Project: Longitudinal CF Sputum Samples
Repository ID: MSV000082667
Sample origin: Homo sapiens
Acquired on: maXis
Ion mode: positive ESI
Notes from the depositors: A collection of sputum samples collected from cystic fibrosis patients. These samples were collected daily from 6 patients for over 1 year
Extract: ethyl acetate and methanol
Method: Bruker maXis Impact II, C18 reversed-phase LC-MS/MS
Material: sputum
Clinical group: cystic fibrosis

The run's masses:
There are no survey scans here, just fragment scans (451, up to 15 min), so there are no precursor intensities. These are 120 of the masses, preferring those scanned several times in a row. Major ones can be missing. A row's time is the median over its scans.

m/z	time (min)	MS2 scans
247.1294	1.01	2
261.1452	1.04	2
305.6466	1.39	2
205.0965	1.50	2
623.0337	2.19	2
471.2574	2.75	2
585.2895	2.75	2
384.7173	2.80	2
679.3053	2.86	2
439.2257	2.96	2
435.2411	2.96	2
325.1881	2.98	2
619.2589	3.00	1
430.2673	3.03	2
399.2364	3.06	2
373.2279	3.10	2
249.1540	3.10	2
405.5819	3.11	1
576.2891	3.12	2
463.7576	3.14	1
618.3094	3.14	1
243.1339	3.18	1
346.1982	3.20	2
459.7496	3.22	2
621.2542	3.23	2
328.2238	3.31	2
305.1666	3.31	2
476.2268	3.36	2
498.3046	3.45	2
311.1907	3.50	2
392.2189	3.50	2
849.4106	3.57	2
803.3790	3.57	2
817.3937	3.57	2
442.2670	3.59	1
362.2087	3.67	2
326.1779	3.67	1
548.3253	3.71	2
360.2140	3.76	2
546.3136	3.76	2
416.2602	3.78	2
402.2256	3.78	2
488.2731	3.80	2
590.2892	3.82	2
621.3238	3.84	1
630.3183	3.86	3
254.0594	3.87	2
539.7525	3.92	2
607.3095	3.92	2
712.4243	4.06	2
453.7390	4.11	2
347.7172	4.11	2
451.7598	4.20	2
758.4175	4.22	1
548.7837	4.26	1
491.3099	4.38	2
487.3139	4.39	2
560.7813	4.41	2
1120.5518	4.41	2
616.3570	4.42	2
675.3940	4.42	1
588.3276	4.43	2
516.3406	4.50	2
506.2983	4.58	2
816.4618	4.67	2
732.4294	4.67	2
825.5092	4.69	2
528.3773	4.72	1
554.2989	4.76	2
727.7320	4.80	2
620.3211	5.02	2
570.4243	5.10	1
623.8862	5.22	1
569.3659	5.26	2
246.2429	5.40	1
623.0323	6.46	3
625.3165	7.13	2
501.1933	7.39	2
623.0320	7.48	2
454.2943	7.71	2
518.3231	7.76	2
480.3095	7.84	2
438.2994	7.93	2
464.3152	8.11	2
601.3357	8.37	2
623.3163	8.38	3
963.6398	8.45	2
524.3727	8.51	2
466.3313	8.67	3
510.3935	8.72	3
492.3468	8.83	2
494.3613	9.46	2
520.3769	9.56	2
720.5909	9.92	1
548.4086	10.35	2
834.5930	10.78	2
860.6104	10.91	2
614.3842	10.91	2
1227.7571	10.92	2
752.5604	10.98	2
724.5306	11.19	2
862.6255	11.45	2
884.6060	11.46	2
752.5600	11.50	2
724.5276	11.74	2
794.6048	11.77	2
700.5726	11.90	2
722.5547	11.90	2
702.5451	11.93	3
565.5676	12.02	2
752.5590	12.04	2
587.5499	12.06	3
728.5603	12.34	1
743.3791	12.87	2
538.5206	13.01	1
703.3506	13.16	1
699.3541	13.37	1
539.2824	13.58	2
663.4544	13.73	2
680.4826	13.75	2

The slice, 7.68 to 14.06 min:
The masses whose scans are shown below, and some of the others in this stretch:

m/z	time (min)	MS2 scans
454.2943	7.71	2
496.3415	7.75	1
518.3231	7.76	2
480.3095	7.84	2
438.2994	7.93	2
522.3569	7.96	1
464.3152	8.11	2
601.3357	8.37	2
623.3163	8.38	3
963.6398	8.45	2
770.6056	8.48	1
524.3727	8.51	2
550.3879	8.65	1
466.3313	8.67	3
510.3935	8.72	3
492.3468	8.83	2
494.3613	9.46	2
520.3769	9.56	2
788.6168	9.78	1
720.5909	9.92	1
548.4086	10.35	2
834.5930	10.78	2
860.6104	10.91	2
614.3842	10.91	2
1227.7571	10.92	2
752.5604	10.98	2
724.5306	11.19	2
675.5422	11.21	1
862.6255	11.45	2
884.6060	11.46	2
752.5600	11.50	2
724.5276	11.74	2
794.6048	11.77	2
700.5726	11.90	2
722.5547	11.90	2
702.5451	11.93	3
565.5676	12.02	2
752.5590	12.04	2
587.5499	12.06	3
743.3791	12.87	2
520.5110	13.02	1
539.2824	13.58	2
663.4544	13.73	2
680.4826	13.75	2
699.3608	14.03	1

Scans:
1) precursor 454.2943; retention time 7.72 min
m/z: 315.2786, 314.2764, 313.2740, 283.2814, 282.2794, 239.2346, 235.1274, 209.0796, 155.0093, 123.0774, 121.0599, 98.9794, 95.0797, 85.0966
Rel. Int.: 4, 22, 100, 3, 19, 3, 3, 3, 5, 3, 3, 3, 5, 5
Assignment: [M+H]+ of LPE 16:0, C21H44NO7P (rule-based lipid annotation).
Peaks: 155.0093: C3H8O5P+

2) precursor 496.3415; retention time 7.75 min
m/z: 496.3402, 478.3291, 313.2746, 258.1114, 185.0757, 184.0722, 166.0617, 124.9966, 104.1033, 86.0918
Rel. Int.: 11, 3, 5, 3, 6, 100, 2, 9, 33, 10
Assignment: [M+H]+ of LPC 16:0, C24H50NO7P; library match, given at the level the spectrum supports.
Peaks: 496.3402: precursor | 478.3291: C24H49NO6P+ loss of H2O | 184.0722: C5H15NO4P+ | 166.0617: C5H13NO3P+

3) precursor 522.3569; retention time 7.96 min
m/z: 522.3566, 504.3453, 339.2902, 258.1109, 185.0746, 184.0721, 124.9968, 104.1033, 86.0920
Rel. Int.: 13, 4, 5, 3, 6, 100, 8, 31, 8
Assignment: The ion is C26H53NO7P+.
Peaks: 522.3566: precursor | 184.0721: C5H15NO4P+

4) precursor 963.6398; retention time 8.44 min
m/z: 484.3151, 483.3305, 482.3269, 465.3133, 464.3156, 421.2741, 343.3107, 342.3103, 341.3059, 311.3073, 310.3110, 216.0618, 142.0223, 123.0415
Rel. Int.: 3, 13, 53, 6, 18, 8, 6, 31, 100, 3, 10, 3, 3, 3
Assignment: The ion is C46H97N2O14P2+. Likely class: Glycerophospholipids.

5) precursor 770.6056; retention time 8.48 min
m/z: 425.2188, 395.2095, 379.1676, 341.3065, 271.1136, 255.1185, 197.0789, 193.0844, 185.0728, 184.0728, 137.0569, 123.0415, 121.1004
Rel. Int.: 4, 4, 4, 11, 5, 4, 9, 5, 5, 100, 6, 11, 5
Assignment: Lipid: PC O-36:3 (C44H84NO7P, [M+H]+). Only the total of carbons and double bonds is known.
Peaks: 341.3065: C24H39N+• | 193.0844: C11H13O3+ | 184.0728: C5H15NO4P+ | 121.1004: C9H13+

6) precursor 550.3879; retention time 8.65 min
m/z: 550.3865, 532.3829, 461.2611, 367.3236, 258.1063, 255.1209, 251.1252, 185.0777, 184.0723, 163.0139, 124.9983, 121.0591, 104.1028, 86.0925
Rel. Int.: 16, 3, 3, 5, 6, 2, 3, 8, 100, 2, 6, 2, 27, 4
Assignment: LPC 20:1, C28H56NO7P, [M+H]+ (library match). Could also be LPC 20:1 or its isomer PC O-20:1.
Peaks: 550.3865: precursor | 184.0723: C5H15NO4P+ | 124.9983: C2H6O4P+

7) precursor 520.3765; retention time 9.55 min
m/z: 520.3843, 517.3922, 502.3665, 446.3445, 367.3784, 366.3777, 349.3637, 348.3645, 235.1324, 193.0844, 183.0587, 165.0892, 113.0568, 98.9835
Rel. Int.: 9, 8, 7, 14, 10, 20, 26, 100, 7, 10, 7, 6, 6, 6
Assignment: Tentative composition C27H55NO6P+. A better scan would help confirm this.

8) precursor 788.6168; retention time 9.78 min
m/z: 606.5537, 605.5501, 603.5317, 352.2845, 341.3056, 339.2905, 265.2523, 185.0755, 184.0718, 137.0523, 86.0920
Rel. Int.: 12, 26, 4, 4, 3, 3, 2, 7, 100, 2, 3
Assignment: Fragments are those of a phosphatidylcholine. Mass fits PC 36:1, C44H86NO8P, as [M+H]+. Only the total of carbons and double bonds is known.
Peaks: 184.0718: C5H15NO4P+

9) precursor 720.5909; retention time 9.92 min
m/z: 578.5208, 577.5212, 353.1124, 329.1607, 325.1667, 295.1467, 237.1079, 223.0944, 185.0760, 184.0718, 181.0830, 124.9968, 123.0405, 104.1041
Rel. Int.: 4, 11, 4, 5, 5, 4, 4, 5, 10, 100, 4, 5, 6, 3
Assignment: ether phosphatidylcholine; PC O-32:0; C40H82NO7P; [M+H]+.
Peaks: 223.0944: C12H15O4+ | 184.0718: C5H15NO4P+

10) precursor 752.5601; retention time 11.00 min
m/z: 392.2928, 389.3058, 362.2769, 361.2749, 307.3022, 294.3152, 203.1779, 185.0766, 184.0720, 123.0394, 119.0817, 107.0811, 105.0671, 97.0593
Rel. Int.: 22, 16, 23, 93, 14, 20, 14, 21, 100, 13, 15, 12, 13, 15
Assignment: The ion is C43H79NO7P+.
Peaks: 392.2928: C27H38NO+ | 389.3058: C28H39N+• | 361.2749: C26H35N+• | 294.3152: C20H40N+ | 203.1779: C15H23+ | 184.0720: C5H15NO4P+

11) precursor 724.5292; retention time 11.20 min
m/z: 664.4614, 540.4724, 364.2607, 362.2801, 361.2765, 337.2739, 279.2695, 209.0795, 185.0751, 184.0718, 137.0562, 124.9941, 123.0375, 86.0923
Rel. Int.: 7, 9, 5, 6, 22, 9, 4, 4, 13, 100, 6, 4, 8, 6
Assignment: The ion is C41H75NO7P+. Likely class: Glycerophospholipids.
Peaks: 209.0795: C11H13O4+ | 184.0718: C5H15NO4P+

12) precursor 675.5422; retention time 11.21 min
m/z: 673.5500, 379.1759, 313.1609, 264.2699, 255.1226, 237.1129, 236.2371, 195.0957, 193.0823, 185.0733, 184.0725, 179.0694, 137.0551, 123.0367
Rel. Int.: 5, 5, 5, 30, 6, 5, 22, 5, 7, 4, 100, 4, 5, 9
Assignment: Fragments are those of a sphingomyelin. Mass fits SM 32:1;O2, C37H75N2O6P, as [M+H]+.
Peaks: 236.2371: C16H30N+ | 184.0725: C5H15NO4P+ | 179.0694: C10H11O3+

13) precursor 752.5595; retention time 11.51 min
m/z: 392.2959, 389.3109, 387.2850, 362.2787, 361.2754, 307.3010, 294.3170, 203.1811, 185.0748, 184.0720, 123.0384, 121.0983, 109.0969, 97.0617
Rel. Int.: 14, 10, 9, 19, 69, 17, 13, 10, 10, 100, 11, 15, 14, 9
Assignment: Ion C43H79NO7P+, likely [M+H]+ of C43H78NO7P; structure open.
Peaks: 361.2754: C26H35N+• | 184.0720: C5H15NO4P+

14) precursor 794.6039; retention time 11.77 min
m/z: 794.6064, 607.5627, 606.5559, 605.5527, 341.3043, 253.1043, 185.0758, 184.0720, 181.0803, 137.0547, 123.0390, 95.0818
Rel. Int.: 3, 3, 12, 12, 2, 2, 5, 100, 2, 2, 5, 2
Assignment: ether phosphatidylcholine; PC O-38:5; C46H84NO7P; [M+H]+.
Peaks: 794.6064: precursor | 605.5527: C42H71NO+• | 184.0720: C5H15NO4P+

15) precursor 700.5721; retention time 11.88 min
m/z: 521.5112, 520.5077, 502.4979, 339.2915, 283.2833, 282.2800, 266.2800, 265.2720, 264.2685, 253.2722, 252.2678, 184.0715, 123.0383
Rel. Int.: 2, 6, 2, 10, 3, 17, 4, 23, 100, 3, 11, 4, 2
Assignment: Lipid: HexCer 18:1;O2/16:0 (C40H77NO8, [M+H]+).
Peaks: 520.5077: C34H66NO2+ loss of C6H12O6 | 264.2685: C18H34N+ | 252.2678: C17H34N+

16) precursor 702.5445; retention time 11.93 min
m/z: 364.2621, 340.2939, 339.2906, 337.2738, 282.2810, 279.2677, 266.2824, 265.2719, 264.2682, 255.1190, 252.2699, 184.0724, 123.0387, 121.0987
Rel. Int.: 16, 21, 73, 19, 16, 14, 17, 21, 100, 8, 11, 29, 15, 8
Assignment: The ion is C39H77NO7P+. Likely class: Glycerophospholipids.
Peaks: 364.2621: C25H34NO+ | 339.2906: C24H37N+• | 279.2677: C19H35O+ | 266.2824: C18H36N+ | 264.2682: C18H34N+ | 184.0724: C5H15NO4P+

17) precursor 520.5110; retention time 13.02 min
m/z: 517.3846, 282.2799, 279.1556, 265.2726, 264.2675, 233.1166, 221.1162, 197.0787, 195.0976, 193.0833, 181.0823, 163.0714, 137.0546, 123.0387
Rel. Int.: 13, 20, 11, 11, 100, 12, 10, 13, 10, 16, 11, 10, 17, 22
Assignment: [M+H-H2O]+ of Cer 18:1;O2/16:0, C34H67NO3 (rule-based lipid annotation).
Peaks: 264.2675: C18H34N+

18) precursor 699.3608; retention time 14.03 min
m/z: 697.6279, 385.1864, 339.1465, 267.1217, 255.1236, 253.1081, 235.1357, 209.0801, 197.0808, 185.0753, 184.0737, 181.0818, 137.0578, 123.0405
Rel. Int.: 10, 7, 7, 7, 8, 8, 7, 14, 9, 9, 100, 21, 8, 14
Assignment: C38H45F2N8O3+ fits the precursor's mass; [M+H]+ of C38H44F2N8O3. Structure not assigned.
Peaks: 235.1357: C9H17F2N4O+ | 209.0801: C7H8FN7+• | 197.0808: C11H9N4+

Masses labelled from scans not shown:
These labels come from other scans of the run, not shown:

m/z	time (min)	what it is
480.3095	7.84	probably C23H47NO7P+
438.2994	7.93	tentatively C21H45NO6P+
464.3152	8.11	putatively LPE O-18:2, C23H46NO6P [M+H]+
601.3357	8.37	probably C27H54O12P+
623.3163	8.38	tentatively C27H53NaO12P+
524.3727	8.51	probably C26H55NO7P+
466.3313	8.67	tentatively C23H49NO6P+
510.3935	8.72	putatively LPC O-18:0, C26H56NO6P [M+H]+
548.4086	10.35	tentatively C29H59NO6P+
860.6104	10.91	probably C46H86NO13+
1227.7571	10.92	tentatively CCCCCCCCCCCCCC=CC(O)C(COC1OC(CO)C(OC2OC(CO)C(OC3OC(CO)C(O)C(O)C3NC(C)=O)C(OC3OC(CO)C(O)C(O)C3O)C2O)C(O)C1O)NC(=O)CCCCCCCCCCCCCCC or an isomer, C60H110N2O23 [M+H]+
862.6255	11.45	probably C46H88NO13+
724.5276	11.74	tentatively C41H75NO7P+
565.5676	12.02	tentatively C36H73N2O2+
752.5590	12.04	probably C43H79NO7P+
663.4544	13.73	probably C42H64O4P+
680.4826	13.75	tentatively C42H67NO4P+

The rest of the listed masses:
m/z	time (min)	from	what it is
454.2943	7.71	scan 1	LPE 16:0, C21H44NO7P [M+H]+
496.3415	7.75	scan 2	putatively LPC 16:0, C24H50NO7P [M+H]+
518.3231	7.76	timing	probably [M+Na]+ of the molecule that gives 496.3415 (putatively LPC 16:0)
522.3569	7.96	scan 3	C26H53NO7P+
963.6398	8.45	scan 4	C46H97N2O14P2+
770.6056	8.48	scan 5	PC O-36:3, C44H84NO7P [M+H]+
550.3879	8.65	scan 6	putatively LPC 20:1 or an isomer, C28H56NO7P [M+H]+
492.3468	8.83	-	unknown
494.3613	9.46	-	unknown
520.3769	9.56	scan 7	tentatively C27H55NO6P+
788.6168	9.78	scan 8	PC 36:1, C44H86NO8P [M+H]+
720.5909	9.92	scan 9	PC O-32:0, C40H82NO7P [M+H]+
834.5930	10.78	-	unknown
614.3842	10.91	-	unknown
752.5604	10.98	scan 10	C43H79NO7P+
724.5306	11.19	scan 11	C41H75NO7P+
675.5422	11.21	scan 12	SM 32:1;O2, C37H75N2O6P [M+H]+
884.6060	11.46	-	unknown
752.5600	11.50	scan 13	probably C43H78NO7P [M+H]+
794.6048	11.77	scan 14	PC O-38:5, C46H84NO7P [M+H]+
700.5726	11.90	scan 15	HexCer 18:1;O2/16:0, C40H77NO8 [M+H]+
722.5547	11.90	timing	probably [M+Na]+ of the molecule that gives 700.5726 (HexCer 18:1;O2/16:0)
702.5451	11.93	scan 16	C39H77NO7P+
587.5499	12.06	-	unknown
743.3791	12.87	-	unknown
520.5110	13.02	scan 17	Cer 18:1;O2/16:0, C34H67NO3 [M+H-H2O]+
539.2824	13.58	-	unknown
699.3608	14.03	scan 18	probably C38H44F2N8O3 [M+H]+

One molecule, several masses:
- At 7.75 min, 2 masses probably come from one molecule, putatively LPC 16:0 (C24H50NO7P): 496.3415 [M+H]+ and 518.3231 [M+Na]+.
- At 11.90 min, 2 masses probably come from one molecule, HexCer 18:1;O2/16:0 (C40H77NO8): 700.5726 [M+H]+ and 722.5547 [M+Na]+.